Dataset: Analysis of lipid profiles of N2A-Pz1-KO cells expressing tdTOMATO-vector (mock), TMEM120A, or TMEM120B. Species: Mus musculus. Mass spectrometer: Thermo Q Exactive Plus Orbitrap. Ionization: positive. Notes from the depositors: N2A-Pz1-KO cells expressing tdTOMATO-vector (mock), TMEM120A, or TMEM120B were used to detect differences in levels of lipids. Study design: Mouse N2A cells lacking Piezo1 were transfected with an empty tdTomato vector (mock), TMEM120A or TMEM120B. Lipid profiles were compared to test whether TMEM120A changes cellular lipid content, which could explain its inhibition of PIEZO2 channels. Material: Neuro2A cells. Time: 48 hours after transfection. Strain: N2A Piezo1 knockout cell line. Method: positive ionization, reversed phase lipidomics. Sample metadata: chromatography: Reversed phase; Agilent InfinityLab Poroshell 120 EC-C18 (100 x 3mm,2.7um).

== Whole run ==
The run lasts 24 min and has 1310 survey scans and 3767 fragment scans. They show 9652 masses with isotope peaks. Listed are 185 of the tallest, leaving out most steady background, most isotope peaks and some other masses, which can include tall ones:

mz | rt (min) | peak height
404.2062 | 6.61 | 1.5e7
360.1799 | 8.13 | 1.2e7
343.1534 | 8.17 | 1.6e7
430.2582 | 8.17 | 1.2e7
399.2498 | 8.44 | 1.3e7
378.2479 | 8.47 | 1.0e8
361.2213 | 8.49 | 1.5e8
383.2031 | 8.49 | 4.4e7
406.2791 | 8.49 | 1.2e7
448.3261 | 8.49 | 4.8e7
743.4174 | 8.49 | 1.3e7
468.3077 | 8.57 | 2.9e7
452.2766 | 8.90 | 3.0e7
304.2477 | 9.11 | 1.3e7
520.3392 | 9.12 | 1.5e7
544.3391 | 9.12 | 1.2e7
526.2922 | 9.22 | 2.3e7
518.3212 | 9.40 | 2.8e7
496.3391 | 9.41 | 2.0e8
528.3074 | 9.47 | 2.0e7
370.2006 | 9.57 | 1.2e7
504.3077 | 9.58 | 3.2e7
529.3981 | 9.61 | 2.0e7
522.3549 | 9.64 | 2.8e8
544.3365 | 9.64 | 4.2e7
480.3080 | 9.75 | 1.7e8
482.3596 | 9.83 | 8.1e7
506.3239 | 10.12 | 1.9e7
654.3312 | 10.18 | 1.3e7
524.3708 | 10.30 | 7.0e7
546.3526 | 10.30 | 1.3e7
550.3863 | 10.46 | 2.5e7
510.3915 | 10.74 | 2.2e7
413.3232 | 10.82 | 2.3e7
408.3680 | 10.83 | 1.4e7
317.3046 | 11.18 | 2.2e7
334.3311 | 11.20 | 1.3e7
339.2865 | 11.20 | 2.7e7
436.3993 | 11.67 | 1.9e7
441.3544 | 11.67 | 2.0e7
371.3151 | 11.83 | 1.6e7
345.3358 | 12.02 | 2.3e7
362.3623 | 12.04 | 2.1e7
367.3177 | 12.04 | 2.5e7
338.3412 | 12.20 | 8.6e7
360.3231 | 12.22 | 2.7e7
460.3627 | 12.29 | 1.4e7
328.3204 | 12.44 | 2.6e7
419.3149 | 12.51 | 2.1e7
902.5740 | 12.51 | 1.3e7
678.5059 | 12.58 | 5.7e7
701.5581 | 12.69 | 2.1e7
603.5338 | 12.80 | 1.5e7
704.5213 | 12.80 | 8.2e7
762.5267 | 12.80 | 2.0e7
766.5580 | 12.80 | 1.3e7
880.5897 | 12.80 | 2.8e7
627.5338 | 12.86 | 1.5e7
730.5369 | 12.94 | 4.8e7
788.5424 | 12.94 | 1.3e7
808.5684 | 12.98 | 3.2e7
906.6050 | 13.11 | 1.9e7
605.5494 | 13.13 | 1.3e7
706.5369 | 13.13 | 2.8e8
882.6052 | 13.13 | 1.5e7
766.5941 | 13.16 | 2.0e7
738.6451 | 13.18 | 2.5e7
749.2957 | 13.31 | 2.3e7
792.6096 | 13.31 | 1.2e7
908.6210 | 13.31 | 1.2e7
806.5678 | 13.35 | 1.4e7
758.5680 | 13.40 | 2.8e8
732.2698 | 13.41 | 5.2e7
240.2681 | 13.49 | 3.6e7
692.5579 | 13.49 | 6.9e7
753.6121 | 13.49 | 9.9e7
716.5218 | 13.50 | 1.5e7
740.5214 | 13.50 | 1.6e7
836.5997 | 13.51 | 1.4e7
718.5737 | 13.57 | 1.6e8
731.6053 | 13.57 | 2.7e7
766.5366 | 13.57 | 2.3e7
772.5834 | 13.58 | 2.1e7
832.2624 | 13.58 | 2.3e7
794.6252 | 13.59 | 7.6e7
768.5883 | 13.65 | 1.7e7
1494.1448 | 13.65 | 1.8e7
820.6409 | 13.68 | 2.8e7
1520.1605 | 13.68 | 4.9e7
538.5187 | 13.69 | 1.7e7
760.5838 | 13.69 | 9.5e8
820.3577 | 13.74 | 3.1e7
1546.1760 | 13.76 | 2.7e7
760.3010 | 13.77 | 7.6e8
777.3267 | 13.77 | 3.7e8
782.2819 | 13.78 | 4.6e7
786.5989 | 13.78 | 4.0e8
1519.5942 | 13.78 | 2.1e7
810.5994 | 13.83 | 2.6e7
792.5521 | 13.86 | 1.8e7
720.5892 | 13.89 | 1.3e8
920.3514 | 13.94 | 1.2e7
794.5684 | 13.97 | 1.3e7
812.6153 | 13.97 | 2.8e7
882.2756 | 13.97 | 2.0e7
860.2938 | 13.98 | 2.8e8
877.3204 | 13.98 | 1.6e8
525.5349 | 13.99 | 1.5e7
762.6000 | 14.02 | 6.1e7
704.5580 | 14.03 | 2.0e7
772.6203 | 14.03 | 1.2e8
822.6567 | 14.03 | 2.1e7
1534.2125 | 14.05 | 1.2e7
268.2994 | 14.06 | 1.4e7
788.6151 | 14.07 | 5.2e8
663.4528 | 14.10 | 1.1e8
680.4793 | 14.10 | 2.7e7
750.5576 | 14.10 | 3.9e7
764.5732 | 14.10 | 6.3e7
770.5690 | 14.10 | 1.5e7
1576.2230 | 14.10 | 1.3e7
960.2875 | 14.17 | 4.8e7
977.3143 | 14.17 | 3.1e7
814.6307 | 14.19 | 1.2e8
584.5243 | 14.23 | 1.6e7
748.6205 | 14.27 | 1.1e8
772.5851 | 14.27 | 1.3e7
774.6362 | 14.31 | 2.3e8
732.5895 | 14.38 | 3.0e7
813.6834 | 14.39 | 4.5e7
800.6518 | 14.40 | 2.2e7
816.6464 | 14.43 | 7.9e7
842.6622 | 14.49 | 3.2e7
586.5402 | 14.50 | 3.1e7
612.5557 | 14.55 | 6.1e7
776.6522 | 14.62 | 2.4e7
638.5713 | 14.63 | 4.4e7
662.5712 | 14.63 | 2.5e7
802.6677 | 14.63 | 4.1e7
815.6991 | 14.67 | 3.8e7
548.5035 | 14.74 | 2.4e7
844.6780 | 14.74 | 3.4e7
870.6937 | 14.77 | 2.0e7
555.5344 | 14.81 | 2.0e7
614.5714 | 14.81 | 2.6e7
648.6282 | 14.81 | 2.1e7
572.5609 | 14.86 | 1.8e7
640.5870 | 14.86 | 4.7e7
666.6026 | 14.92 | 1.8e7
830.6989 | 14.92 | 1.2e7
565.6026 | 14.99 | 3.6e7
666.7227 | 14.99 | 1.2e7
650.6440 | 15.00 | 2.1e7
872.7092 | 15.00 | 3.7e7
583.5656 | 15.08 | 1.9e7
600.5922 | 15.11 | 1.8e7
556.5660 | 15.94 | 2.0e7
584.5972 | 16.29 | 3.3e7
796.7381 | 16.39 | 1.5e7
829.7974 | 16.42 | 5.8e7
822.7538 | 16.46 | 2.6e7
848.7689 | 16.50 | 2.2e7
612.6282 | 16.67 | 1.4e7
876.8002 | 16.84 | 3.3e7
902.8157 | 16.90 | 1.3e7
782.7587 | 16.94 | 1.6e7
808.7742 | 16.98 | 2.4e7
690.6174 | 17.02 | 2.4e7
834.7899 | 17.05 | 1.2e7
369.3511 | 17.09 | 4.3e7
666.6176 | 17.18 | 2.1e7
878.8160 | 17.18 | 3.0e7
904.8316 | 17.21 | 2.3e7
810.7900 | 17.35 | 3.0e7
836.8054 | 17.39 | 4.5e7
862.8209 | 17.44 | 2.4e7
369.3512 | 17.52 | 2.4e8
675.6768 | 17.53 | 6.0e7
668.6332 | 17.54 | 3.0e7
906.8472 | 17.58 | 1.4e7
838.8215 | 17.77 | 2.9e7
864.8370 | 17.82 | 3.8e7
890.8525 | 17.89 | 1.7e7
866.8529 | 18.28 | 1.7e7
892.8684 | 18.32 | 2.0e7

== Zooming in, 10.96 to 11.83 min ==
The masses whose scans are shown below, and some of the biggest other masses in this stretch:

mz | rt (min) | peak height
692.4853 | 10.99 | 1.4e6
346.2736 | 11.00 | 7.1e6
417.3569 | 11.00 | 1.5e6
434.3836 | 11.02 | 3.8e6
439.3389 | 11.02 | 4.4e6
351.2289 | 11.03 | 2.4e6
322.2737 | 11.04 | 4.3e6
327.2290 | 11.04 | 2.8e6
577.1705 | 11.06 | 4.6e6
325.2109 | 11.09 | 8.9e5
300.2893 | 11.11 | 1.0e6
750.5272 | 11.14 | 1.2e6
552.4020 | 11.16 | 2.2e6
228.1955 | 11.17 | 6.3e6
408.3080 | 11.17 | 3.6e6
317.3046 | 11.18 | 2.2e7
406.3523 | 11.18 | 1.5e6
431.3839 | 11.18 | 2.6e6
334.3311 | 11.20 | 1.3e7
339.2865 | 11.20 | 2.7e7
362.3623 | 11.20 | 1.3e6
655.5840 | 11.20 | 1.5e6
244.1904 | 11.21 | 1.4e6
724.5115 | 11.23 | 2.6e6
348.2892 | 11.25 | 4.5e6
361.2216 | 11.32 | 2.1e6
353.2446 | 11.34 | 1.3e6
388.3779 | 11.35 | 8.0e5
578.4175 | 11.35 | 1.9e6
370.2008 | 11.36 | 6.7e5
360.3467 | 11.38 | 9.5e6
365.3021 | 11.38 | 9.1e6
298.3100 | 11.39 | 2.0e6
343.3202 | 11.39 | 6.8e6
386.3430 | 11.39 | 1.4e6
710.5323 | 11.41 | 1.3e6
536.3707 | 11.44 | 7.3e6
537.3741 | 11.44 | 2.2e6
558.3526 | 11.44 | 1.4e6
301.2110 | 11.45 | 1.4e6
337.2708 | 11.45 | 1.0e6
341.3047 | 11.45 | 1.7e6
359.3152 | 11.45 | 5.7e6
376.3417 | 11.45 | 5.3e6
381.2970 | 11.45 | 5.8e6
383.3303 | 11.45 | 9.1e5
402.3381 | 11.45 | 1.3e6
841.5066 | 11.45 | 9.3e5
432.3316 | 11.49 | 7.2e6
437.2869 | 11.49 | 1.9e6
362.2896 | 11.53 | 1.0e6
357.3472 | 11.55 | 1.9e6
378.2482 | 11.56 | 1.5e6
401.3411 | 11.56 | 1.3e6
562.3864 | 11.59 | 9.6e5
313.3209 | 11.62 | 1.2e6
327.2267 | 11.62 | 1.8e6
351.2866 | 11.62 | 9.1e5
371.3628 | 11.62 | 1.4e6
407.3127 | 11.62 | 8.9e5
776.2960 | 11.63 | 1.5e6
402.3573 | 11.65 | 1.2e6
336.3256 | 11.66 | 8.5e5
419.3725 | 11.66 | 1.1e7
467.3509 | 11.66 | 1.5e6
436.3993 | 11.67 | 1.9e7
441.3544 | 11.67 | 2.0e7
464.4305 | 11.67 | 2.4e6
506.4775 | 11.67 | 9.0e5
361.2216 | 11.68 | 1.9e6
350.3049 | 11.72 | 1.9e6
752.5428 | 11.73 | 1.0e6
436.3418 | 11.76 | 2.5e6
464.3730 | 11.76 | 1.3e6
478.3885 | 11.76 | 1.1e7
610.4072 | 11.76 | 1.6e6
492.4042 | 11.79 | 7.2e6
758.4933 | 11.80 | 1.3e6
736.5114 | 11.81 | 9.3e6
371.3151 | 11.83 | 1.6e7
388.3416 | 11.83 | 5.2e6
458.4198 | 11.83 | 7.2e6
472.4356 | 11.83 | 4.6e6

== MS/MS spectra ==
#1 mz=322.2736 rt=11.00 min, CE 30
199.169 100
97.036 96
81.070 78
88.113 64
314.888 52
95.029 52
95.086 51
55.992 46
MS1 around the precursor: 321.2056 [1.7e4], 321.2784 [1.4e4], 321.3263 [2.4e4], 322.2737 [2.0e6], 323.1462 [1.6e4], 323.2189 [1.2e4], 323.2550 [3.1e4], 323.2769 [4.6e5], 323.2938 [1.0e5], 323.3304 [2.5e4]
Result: Ion formula C20H36NO2+; adduct and structure open. (p = 1.00).
Peak assignments: 81.070: C6H9+ | 95.086: C7H11+ | 199.169: C12H23O2+

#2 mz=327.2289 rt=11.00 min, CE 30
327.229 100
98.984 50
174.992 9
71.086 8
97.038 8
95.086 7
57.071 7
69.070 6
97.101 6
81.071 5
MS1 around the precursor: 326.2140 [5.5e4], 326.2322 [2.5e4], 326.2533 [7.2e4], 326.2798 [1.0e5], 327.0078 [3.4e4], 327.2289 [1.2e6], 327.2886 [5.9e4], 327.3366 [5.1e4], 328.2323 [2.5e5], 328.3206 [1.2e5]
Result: Ion formula C20H32NaO2+; adduct and structure open. This ion alone may not settle the call. (p = 0.98).
Peak assignments: 57.071: C4H9+ | 69.070: C5H9+ | 71.086: C5H11+ | 81.071: C6H9+ | 95.086: C7H11+ | 97.101: C7H13+ | 327.229: precursor

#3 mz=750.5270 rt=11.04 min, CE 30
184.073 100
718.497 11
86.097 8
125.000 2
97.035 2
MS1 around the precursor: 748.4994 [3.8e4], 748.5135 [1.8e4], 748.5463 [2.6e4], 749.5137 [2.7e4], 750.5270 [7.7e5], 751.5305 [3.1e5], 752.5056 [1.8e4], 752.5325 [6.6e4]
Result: Ion formula C39H77NO10P+; adduct and structure open. (p = 0.98).
Peak assignments: 86.097: C5H12N+ | 184.073: C5H15NO4P+

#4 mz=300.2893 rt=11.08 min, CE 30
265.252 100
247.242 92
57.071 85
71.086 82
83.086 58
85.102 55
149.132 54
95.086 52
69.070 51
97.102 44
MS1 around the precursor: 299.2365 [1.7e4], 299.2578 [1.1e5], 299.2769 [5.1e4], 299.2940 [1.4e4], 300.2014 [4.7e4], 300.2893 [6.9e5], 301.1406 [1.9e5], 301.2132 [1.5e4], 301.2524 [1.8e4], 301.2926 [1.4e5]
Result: Ion formula C18H38NO2+; adduct and structure open. (p = 1.00).
Peak assignments: 57.071: C4H9+ | 69.070: C5H9+ | 71.086: C5H11+ | 83.086: C6H11+ | 85.102: C6H13+ | 95.086: C7H11+ | 97.102: C7H13+ | 149.132: C11H17+

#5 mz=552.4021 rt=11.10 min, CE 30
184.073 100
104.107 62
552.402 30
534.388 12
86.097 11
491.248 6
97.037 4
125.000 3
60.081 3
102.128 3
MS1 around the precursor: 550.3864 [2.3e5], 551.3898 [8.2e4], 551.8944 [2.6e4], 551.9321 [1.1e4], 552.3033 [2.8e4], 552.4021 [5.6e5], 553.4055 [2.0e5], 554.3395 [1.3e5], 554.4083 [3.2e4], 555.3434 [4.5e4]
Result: Level 3: LPC 20:0 | C28H58NO7P | [M+H]+.
Peak assignments: 86.097: C5H12N+ | 104.107: C5H14NO+ | 184.073: C5H15NO4P+ | 552.402: precursor

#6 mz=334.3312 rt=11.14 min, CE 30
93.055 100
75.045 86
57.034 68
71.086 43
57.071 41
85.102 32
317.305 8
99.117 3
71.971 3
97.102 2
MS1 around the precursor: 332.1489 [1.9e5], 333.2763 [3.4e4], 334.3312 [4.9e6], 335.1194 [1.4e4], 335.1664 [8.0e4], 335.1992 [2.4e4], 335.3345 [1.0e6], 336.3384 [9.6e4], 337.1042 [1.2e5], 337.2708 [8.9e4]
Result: A weak lead: MG O-16:0, C19H40O3, [M+NH4]+. (p = 0.60).
Peak assignments: 57.034: C3H5O+ | 57.071: C4H9+ | 71.086: C5H11+ | 75.045: C3H7O2+ | 85.102: C6H13+ | 93.055: C3H9O3+ | 317.305: C19H41O3+ (NH3 lost)

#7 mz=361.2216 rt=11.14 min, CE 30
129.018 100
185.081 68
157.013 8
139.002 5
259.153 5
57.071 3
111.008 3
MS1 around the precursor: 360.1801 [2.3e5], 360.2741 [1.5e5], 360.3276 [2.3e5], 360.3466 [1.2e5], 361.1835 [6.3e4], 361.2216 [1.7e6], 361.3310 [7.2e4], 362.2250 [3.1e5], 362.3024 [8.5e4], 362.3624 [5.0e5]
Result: Tributyl citrate, C18H32O7, [M+H]+, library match (level 2). SMILES CCCCOC(=O)CC(O)(CC(=O)OCCCC)C(=O)OCCCC. Class: Organic acids and derivatives / Carboxylic acids and derivatives.
Peak assignments: 57.071: C4H9+ (piece *CCCC) | 111.008: C5H3O3+ | 129.018: C5H5O4+ | 157.013: C6H5O5+ | 185.081: C9H13O4+

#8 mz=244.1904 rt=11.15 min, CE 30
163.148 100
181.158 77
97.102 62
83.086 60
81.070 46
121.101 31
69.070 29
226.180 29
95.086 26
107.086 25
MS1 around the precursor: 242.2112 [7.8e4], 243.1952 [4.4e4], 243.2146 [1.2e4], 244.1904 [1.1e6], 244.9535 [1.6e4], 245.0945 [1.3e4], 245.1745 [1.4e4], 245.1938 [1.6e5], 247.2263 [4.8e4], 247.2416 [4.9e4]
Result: C13H26NO3+; most likely C13H25NO3 as [M+H]+. No structure assigned. (p = 0.91).
Peak assignments: 69.070: C5H9+ | 81.070: C6H9+ | 83.086: C6H11+ | 95.086: C7H11+ | 97.102: C7H13+ | 107.086: C8H11+ | 121.101: C9H13+ | 163.148: C12H19+ | 181.158: C12H21O+ (CH5NO2 lost) | 226.180: C13H24NO2+ (H2O lost)
Chance of each structure for C13H25NO3 [M+H]+: 13-amino-13-oxotridecanoic acid, NC(=O)CCCCCCCCCCCC(=O)O (in silico) 0.13 | something else 0.87

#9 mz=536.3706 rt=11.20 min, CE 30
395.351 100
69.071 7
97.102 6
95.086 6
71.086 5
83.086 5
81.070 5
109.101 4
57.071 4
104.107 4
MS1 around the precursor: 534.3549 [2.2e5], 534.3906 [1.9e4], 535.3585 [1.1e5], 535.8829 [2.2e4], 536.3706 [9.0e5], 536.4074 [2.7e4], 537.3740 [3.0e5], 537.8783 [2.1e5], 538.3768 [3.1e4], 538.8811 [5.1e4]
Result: LPE 22:1, C27H54NO7P, [M+H]+; lysophosphatidylethanolamine by its class-specific fragments. The chain is known only by its carbons and double bonds.
Peak assignments: 57.071: C4H9+ | 69.071: C5H9+ | 71.086: C5H11+ | 81.070: C6H9+ | 83.086: C6H11+ | 95.086: C7H11+ | 97.102: C7H13+ | 109.101: C8H13+

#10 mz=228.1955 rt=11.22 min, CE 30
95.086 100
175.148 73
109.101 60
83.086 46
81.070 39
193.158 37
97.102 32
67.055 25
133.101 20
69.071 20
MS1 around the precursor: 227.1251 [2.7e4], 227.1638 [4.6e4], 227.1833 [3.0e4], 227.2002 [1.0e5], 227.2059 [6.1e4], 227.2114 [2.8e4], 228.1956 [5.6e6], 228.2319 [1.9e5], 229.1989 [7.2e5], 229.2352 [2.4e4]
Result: Ion formula C13H26NO2+; adduct and structure open. (p = 1.00). Likely class: Fatty Acyls.
Peak assignments: 67.055: C5H7+ | 69.071: C5H9+ | 81.070: C6H9+ | 83.086: C6H11+ | 95.086: C7H11+ | 97.102: C7H13+ | 109.101: C8H13+ | 133.101: C10H13+ | 175.148: C13H19+ (2 H2O + NH3 lost) | 193.158: C13H21O+ (H2O + NH3 lost)

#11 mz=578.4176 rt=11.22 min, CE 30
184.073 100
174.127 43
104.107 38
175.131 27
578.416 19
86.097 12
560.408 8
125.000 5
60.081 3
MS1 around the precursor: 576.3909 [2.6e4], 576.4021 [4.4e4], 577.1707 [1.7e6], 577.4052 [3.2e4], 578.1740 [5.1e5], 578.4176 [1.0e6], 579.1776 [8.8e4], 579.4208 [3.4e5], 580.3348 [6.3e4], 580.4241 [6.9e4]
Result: lysophosphatidylcholine; LPC 22:1; C30H60NO7P; [M+H]+.
Peak assignments: 86.097: C5H12N+ | 104.107: C5H14NO+ | 125.000: C2H6O4P+ | 174.127: C12H16N+ | 184.073: C5H15NO4P+ | 560.408: C30H59NO6P+ (H2O lost) | 578.416: precursor

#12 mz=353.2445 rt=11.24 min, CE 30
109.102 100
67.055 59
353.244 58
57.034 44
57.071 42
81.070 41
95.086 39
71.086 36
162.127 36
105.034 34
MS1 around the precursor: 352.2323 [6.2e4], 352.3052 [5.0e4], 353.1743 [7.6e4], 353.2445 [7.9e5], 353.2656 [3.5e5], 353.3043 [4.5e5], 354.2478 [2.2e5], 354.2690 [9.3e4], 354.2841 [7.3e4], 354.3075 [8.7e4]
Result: Ion formula C22H34NaO2+; adduct and structure open. This ion alone may not settle the call. (p = 0.94).
Peak assignments: 57.034: C3H5O+ | 57.071: C4H9+ | 67.055: C5H7+ | 71.086: C5H11+ | 81.070: C6H9+ | 95.086: C7H11+ | 105.034: C7H5O+ | 109.102: C8H13+ | 353.244: precursor

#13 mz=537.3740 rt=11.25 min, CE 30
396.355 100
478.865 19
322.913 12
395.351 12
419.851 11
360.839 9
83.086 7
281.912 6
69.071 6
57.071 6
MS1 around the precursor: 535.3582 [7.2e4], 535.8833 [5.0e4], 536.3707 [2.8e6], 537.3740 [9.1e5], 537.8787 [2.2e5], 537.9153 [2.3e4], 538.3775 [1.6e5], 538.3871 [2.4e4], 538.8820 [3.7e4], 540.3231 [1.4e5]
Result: Ion formula C27H55NO7P+; adduct and structure open. The selected precursor is its M+1 isotope peak.

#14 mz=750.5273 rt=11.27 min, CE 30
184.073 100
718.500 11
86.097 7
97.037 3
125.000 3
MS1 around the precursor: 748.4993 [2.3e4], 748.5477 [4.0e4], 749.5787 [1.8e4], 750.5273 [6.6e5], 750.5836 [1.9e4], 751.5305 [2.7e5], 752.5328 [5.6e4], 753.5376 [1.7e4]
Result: Ion formula C39H77NO10P+; adduct and structure open. (p = 0.98).
Peak assignments: 86.097: C5H12N+ | 184.073: C5H15NO4P+

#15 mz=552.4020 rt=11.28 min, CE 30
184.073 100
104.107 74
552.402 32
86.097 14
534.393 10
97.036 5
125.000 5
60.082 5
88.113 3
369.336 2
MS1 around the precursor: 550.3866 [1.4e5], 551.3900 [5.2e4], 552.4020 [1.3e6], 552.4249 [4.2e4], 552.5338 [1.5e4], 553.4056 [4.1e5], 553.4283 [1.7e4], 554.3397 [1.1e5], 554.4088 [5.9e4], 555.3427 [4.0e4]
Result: LPC 20:0, C28H58NO7P, [M+H]+; lysophosphatidylcholine by its class-specific fragments. Branching and the place of the chain on the backbone are not determined.
Peak assignments: 60.082: C3H10N+ | 86.097: C5H12N+ | 104.107: C5H14NO+ | 125.000: C2H6O4P+ | 184.073: C5H15NO4P+ | 534.393: C28H57NO6P+ (H2O lost) | 552.402: precursor

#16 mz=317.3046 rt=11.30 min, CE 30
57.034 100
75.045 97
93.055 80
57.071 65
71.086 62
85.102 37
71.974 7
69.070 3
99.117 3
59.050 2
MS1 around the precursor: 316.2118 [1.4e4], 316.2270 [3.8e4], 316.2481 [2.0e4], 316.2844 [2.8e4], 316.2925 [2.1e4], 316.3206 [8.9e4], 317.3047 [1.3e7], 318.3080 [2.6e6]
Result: Elutes with scan 6, and the two masses fit one molecule, C19H40O3, as [M+NH4]+ there and [M+H]+ here. Probably MG O-16:0, C19H40O3, as [M+H]+. (p = 0.80).
Peak assignments: 57.034: C3H5O+ | 57.071: C4H9+ | 71.086: C5H11+ | 75.045: C3H7O2+ | 85.102: C6H13+ | 93.055: C3H9O3+

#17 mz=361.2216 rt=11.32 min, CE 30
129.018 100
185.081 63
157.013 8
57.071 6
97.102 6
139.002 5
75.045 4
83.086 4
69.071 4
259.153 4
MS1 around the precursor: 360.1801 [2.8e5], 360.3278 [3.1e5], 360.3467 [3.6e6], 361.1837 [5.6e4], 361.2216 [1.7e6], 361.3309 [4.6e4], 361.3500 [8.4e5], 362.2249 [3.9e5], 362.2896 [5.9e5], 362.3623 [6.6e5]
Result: Putatively Tributyl citrate (C18H32O7, [M+H]+): CCCCOC(=O)CC(O)(CC(=O)OCCCC)C(=O)OCCCC Isomers are not excluded.
Peak assignments: 57.071: C4H9+ (piece *CCCC) | 129.018: C5H5O4+ | 157.013: C6H5O5+ | 185.081: C9H13O4+

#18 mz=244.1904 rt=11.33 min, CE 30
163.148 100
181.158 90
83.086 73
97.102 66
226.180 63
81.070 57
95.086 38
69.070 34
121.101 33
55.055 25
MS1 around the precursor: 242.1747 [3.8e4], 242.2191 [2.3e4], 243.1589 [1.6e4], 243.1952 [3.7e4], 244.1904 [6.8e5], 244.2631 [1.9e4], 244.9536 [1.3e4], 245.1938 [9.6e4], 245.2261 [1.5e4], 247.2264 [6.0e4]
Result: C13H26NO3+; most likely C13H25NO3 as [M+H]+. No structure assigned. (p = 0.91). Likely class: Fatty Acyls.
Peak assignments: 55.055: C4H7+ | 69.070: C5H9+ | 81.070: C6H9+ | 83.086: C6H11+ | 95.086: C7H11+ | 97.102: C7H13+ | 121.101: C9H13+ | 163.148: C12H19+ | 181.158: C12H21O+ (CH5NO2 lost)
Chance of each structure for C13H25NO3 [M+H]+: 13-amino-13-oxotridecanoic acid, NC(=O)CCCCCCCCCCCC(=O)O (in silico) 0.13 | something else 0.87

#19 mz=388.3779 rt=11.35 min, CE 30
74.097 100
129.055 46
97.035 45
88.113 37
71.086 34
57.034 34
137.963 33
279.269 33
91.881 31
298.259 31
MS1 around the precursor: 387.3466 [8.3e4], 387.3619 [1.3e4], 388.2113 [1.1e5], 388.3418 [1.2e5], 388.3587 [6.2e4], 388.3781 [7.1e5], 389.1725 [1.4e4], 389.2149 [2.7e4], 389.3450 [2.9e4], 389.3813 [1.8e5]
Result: Tentative composition C23H50NO3+.

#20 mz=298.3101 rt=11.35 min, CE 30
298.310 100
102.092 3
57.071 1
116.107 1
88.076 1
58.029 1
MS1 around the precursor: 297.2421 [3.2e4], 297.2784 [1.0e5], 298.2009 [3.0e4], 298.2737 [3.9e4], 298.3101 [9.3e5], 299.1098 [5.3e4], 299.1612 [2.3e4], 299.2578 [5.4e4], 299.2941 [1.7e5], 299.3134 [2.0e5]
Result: C19H40NO+; most likely C19H39NO as [M+H]+. No structure assigned. (p = 0.99). Likely class: Fatty Acyls.
Peak assignments: 57.071: C4H9+ | 58.029: C2H4NO+ | 88.076: C4H10NO+ | 102.092: C5H12NO+ | 116.107: C6H14NO+ | 298.310: precursor
Chance of each structure for C19H39NO [M+H]+: N-methyloctadecanamide, CCCCCCCCCCCCCCCCCC(=O)NC 0.43 | something else 0.57

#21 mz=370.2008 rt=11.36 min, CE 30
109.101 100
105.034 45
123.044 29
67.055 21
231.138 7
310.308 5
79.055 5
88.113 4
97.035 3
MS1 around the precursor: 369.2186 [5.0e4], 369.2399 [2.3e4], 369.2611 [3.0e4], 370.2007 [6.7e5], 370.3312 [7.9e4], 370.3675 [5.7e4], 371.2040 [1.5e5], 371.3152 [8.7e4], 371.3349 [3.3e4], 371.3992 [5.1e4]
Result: Ion formula C22H28NO4+; adduct and structure open. (p = 1.00).
Peak assignments: 67.055: C5H7+ | 79.055: C6H7+ | 105.034: C7H5O+ | 109.101: C8H13+ | 123.044: C7H7O2+ | 231.138: C15H19O2+

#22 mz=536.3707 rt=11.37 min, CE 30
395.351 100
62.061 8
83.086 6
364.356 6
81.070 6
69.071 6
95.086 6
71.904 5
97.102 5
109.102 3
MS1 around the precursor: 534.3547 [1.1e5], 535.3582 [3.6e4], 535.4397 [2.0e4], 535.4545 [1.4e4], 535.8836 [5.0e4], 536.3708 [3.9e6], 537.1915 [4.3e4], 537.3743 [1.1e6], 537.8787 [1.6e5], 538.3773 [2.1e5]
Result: Fragments are those of a lysophosphatidylethanolamine. Mass fits LPE 22:1, C27H54NO7P, as [M+H]+. Double-bond position and branching are not determined.
Peak assignments: 62.061: C2H8NO+ | 69.071: C5H9+ | 81.070: C6H9+ | 83.086: C6H11+ | 95.086: C7H11+ | 97.102: C7H13+

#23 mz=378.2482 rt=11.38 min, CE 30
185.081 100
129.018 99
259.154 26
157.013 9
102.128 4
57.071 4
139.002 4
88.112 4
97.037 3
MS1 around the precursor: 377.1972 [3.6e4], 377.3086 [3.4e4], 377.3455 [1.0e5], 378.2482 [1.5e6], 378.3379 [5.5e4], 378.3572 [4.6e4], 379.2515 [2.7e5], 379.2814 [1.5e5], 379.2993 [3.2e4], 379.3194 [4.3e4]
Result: [M+NH4]+ of Tributyl citrate (C18H32O7); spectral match. CCCCOC(=O)CC(O)(CC(=O)OCCCC)C(=O)OCCCC.
Peak assignments: 57.071: C4H9+ (piece *CCCC) | 129.018: C5H5O4+ | 157.013: C6H5O5+ | 185.081: C9H13O4+

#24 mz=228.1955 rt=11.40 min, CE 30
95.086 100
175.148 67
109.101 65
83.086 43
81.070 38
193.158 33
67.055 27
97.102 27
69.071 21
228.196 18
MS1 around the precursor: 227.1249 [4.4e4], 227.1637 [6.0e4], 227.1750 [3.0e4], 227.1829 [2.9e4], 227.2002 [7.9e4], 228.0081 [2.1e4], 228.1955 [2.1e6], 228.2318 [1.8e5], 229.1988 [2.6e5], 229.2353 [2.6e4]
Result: Ion formula C13H26NO2+; adduct and structure open. (p = 1.00). Likely class: Fatty Acyls.
Peak assignments: 67.055: C5H7+ | 69.071: C5H9+ | 81.070: C6H9+ | 83.086: C6H11+ | 95.086: C7H11+ | 97.102: C7H13+ | 109.101: C8H13+ | 175.148: C13H19+ (2 H2O + NH3 lost) | 193.158: C13H21O+ (H2O + NH3 lost) | 228.196: precursor

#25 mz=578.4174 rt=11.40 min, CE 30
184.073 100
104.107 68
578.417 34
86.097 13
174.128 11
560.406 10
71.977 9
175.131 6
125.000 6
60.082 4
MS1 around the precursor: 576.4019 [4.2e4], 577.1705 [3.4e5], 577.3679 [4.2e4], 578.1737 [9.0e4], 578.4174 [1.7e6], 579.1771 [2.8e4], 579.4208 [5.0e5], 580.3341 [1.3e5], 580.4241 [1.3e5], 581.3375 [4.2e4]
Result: LPC 22:1, C30H60NO7P, [M+H]+; lysophosphatidylcholine by its class-specific fragments.
Peak assignments: 60.082: C3H10N+ | 86.097: C5H12N+ | 104.107: C5H14NO+ | 125.000: C2H6O4P+ | 174.128: C12H16N+ | 184.073: C5H15NO4P+ | 578.417: precursor

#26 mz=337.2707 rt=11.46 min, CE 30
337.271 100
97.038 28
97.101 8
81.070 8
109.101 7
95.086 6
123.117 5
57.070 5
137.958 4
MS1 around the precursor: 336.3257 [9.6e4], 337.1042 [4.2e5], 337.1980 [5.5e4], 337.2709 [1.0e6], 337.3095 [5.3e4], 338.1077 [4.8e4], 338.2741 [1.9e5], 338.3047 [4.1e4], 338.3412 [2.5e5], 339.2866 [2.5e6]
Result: Small ions: 123.117 C9H15+, 109.101 C8H13+, 97.101 C7H13+, 95.086 C7H11+, 81.070 C6H9+, 57.070 C4H9+. No formula scored well. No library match.

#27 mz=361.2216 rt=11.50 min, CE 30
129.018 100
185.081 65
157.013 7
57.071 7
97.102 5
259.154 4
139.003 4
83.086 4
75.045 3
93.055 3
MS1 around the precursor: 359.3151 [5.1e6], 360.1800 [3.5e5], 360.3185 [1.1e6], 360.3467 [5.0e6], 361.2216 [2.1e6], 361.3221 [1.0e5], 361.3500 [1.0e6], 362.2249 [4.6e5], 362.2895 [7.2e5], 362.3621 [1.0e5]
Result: Tributyl citrate, C18H32O7, [M+H]+, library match (level 2). SMILES C(C(=O)OCCCC)C(O)(CC(=O)OCCCC)C(=O)OCCCC. Compound class: Carboxylic acids and derivatives.
Peak assignments: 57.071: C4H9+ (piece *CCCC) | 129.018: C5H5O4+ | 157.013: C6H5O5+ | 185.081: C9H13O4+

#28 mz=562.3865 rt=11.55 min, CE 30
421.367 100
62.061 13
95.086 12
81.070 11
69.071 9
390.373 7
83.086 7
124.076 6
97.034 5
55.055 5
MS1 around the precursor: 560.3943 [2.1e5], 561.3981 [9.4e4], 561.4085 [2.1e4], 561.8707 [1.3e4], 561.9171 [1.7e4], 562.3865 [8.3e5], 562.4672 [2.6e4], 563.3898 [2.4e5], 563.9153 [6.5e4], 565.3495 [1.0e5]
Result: [M+H]+ of LPE 24:2, C29H56NO7P (rule-based lipid annotation). The chain is known only by its carbons and double bonds.
Peak assignments: 55.055: C4H7+ | 62.061: C2H8NO+ | 69.071: C5H9+ | 81.070: C6H9+ | 83.086: C6H11+ | 95.086: C7H11+ | 124.076: C7H10NO+

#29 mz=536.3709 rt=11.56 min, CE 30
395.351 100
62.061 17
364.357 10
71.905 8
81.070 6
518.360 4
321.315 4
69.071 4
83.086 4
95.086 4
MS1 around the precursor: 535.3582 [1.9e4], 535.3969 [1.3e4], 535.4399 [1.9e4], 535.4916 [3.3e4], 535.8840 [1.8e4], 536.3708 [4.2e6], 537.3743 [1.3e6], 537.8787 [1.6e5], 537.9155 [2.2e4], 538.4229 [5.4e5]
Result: lysophosphatidylethanolamine; LPE 22:1; C27H54NO7P; [M+H]+. The chain is known only by its carbons and double bonds.
Peak assignments: 62.061: C2H8NO+ | 69.071: C5H9+ | 81.070: C6H9+ | 83.086: C6H11+ | 95.086: C7H11+ | 321.315: C22H41O+

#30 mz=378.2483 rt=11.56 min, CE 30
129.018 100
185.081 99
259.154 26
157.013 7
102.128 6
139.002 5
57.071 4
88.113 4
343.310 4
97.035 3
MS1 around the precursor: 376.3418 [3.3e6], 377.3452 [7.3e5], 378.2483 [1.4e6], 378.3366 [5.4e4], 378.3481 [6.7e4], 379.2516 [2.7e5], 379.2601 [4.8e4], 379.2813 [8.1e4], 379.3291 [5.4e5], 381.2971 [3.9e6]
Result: Ion formula C18H36NO7+; adduct and structure open. (p = 0.94). Likely class: Carboxylic acids and derivatives.
Peak assignments: 129.018: C5H5O4+ | 157.013: C6H5O5+ | 185.081: C9H13O4+

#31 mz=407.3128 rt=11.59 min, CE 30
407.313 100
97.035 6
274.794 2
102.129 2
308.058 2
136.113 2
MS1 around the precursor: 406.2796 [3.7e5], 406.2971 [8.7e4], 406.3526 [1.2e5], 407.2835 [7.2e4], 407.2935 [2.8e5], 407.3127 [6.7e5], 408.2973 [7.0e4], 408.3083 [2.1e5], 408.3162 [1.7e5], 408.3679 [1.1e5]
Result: Ion formula C23H44NaO4+; adduct and structure open. This ion alone may not settle the call.

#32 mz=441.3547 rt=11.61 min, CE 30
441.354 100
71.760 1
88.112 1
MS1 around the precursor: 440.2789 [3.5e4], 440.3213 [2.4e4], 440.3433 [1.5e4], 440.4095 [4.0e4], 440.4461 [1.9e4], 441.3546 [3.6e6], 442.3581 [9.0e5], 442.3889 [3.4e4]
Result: Ion formula C24H50NaO5+; adduct and structure open. This ion alone may not settle the call.

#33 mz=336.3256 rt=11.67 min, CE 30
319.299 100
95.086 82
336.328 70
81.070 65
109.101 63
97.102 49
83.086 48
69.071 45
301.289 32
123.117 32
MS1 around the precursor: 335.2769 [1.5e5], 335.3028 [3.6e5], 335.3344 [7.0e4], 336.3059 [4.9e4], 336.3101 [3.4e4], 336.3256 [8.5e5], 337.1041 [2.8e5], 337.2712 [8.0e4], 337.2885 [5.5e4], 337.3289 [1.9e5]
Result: Ion formula C22H42NO+; adduct and structure open. (p = 0.99).
Peak assignments: 69.071: C5H9+ | 81.070: C6H9+ | 83.086: C6H11+ | 95.086: C7H11+ | 97.102: C7H13+ | 109.101: C8H13+ | 123.117: C9H15+ | 336.328: precursor

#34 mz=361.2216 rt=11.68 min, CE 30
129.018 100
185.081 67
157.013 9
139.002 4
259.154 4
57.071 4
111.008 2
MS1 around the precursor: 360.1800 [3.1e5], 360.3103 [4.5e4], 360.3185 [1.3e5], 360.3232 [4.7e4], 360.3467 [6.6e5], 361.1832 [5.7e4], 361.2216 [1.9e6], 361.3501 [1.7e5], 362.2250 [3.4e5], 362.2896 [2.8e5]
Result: Putatively Tributyl citrate (C18H32O7, [M+H]+): CCCCOC(=O)CC(O)(CC(=O)OCCCC)C(=O)OCCCC.
Peak assignments: 57.071: C4H9+ (piece *CCCC) | 111.008: C5H3O3+ | 129.018: C5H5O4+ | 157.013: C6H5O5+ | 185.081: C9H13O4+

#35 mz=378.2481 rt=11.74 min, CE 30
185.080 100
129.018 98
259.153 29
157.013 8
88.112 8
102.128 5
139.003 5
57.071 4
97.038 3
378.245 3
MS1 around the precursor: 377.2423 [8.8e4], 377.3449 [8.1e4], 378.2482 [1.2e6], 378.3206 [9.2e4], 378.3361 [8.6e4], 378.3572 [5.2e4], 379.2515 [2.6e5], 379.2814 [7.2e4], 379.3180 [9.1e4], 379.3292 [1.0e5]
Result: Ion formula C18H36NO7+; adduct and structure open. (p = 0.94). Likely class: Carboxylic acids and derivatives.
Peak assignments: 129.018: C5H5O4+ | 157.013: C6H5O5+ | 185.080: C9H13O4+

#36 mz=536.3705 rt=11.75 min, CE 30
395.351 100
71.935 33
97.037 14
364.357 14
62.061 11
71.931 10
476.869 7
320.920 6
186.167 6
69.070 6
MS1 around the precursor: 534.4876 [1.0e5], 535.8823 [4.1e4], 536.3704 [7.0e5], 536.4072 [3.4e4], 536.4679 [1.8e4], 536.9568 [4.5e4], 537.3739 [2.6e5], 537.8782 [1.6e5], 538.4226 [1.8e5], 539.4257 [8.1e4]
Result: Level 3: LPE 22:1 | C27H54NO7P | [M+H]+. Double-bond position and branching are not determined.
Peak assignments: 62.061: C2H8NO+ | 69.070: C5H9+

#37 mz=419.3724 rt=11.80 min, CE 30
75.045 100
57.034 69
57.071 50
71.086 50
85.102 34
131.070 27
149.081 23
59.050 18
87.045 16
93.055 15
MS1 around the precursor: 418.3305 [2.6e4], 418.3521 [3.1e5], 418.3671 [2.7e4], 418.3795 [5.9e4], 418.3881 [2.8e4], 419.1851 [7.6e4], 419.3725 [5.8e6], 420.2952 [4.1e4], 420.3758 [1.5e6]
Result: Comes out with scan 32, and together they fit one molecule, C24H50O5, as [M+Na]+ there and [M+H]+ here. [M+H]+ of C24H50O5; a weak lead is 3-(2-hydroxy-3-octadecoxypropoxy)propane-1,2-diol, CCCCCCCCCCCCCCCCCCOCC(O)COCC(O)CO or something close to it. (p = 0.52). Likely class: Glycerolipids.
Peak assignments: 57.034: C3H5O+ | 57.071: C4H9+ | 59.050: C3H7O+ | 71.086: C5H11+ | 75.045: C3H7O2+ | 85.102: C6H13+ | 87.045: C4H7O2+ | 93.055: C3H9O3+ | 131.070: C6H11O3+ | 149.081: C6H13O4+
Chance of each structure for C24H50O5 [M+H]+: 3-(2-hydroxy-3-octadecoxypropoxy)propane-1,2-diol, CCCCCCCCCCCCCCCCCCOCC(O)COCC(O)CO 0.30 | CC(C)CCCCCCCCCCCCCCCOCC(O)COCC(O)CO 0.23 | CCCCCCC(C)CCCCCCCCCCOCC(O)COCC(O)CO 0.05 | something else 0.42

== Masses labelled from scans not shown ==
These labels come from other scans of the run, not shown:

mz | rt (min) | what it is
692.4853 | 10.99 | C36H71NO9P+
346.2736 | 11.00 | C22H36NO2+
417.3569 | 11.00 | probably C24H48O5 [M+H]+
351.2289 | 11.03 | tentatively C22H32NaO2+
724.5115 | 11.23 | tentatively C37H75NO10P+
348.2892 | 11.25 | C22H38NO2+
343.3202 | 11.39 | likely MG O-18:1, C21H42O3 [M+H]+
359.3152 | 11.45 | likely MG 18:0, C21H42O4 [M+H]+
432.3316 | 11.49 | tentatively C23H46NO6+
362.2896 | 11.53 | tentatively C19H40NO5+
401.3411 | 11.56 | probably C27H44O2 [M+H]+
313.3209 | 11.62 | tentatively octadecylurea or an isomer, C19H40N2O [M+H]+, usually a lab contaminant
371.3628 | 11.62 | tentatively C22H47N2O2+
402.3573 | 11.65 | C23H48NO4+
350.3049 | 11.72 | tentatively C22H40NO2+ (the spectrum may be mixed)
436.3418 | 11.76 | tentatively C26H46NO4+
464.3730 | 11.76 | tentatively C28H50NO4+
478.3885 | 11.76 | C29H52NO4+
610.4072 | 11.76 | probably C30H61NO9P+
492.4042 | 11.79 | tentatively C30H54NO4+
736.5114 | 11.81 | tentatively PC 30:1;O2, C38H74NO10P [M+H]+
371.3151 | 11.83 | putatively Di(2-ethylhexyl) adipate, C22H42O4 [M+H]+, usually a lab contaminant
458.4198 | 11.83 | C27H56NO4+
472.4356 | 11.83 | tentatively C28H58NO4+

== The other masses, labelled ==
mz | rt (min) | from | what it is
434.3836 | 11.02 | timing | probably [M+NH4]+ of the molecule that gives 417.3569 (C24H48O5)
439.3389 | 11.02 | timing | probably [M+Na]+ of the molecule that gives 417.3569 (C24H48O5)
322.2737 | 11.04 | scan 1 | C20H36NO2+
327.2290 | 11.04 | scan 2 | probably C20H32NaO2+
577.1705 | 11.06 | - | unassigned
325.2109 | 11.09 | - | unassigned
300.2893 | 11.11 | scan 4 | C18H38NO2+
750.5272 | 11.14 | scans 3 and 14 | C39H77NO10P+
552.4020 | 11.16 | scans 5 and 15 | LPC 20:0, C28H58NO7P [M+H]+
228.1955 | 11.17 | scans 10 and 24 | C13H26NO2+
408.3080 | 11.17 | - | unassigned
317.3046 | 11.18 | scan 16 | likely MG O-16:0, C19H40O3 [M+H]+
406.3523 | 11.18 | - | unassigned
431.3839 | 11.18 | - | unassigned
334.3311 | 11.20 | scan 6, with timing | probably [M+NH4]+ of the molecule that gives 317.3046 (likely MG O-16:0)
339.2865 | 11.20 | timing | probably [M+Na]+ of the molecule that gives 317.3046 (likely MG O-16:0)
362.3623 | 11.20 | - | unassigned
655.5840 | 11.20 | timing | probably [2M+Na]+ of the molecule that gives 317.3046 (likely MG O-16:0)
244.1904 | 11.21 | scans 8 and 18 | probably C13H25NO3 [M+H]+
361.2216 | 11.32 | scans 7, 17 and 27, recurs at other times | putatively Tributyl citrate, C18H32O7 [M+H]+, usually a lab contaminant (perhaps background, or a peak's tail)
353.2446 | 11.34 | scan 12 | probably C22H34NaO2+
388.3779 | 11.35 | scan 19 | tentatively C23H50NO3+
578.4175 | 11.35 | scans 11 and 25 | LPC 22:1, C30H60NO7P [M+H]+
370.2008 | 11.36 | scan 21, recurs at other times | C22H28NO4+ (perhaps background, or a peak's tail)
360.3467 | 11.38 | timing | probably [M+NH4]+ of the molecule that gives 343.3202 (likely MG O-18:1)
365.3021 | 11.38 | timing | probably [M+Na]+ of the molecule that gives 343.3202 (likely MG O-18:1)
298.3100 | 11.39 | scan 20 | probably C19H39NO [M+H]+
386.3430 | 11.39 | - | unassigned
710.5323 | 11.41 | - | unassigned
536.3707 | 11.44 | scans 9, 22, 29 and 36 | LPE 22:1, C27H54NO7P [M+H]+
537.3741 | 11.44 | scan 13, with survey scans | probably an isotope peak of 536.3707
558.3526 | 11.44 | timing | probably [M+Na]+ of the molecule that gives 536.3707 (LPE 22:1)
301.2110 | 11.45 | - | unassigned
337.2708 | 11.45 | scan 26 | unassigned
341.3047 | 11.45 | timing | probably [M+H-H2O]+ of the molecule that gives 359.3152 (likely MG 18:0)
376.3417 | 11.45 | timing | probably [M+NH4]+ of the molecule that gives 359.3152 (likely MG 18:0)
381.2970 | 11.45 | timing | probably [M+Na]+ of the molecule that gives 359.3152 (likely MG 18:0)
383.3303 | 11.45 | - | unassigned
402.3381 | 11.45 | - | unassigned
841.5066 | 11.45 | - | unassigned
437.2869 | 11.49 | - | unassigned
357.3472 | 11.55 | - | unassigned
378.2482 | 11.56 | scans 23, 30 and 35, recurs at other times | putatively Tributyl citrate, C18H32O7 [M+NH4]+, usually a lab contaminant (perhaps background, or a peak's tail)
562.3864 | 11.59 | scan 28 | LPE 24:2, C29H56NO7P [M+H]+
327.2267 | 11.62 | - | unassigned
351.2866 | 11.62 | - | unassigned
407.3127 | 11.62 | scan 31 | probably C23H44NaO4+
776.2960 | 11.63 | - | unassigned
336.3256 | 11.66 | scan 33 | C22H42NO+
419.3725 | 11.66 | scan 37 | tentatively 3-(2-hydroxy-3-octadecoxypropoxy)propane-1,2-diol or an isomer, C24H50O5 [M+H]+, usually a lab contaminant
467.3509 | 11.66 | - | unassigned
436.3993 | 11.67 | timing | probably [M+NH4]+ of the molecule that gives 419.3725 (C24H50O5), usually a lab contaminant
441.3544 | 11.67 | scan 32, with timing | probably [M+Na]+ of the molecule that gives 419.3725 (C24H50O5), usually a lab contaminant
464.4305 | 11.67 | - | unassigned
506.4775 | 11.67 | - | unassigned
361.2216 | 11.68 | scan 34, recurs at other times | putatively Tributyl citrate, C18H32O7 [M+H]+, usually a lab contaminant (perhaps background, or a peak's tail)
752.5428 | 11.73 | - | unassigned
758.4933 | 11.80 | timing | probably [M+Na]+ of the molecule that gives 736.5114 (tentatively PC 30:1;O2)
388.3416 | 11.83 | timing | probably [M+NH4]+ of the molecule that gives 371.3151 (putatively Di(2-ethylhexyl) adipate), usually a lab contaminant

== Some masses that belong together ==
- At 11.00 min, 3 masses probably come from one molecule, C24H48O5: 417.3569 [M+H]+, 439.3389 [M+Na]+ and 434.3836 [M+NH4]+.
- At 11.18 min, 4 masses probably come from one molecule, likely MG O-16:0 (C19H40O3): 317.3046 [M+H]+, 339.2865 [M+Na]+, 334.3311 [M+NH4]+ and 655.5840 [2M+Na]+.
- At 11.39 min, 3 masses probably come from one molecule, likely MG O-18:1 (C21H42O3): 343.3202 [M+H]+, 365.3021 [M+Na]+ and 360.3467 [M+NH4]+.
- At 11.44 min, 2 masses probably come from one molecule, LPE 22:1 (C27H54NO7P): 536.3707 [M+H]+ and 558.3526 [M+Na]+.
- At 11.45 min, 4 masses probably come from one molecule, likely MG 18:0 (C21H42O4): 359.3152 [M+H]+, 381.2970 [M+Na]+, 376.3417 [M+NH4]+ and 341.3047 [M+H-H2O]+.
- At 11.66 min, 3 masses probably come from one molecule, tentatively 3-(2-hydroxy-3-octadecoxypropoxy)propane-1,2-diol or an isomer (C24H50O5), usually a lab contaminant: 419.3725 [M+H]+, 441.3544 [M+Na]+ and 436.3993 [M+NH4]+.
- At 11.81 min, 2 masses probably come from one molecule, tentatively PC 30:1;O2 (C38H74NO10P): 736.5114 [M+H]+ and 758.4933 [M+Na]+.
- At 11.83 min, 2 masses probably come from one molecule, putatively Di(2-ethylhexyl) adipate (C22H42O4), usually a lab contaminant: 371.3151 [M+H]+ and 388.3416 [M+NH4]+.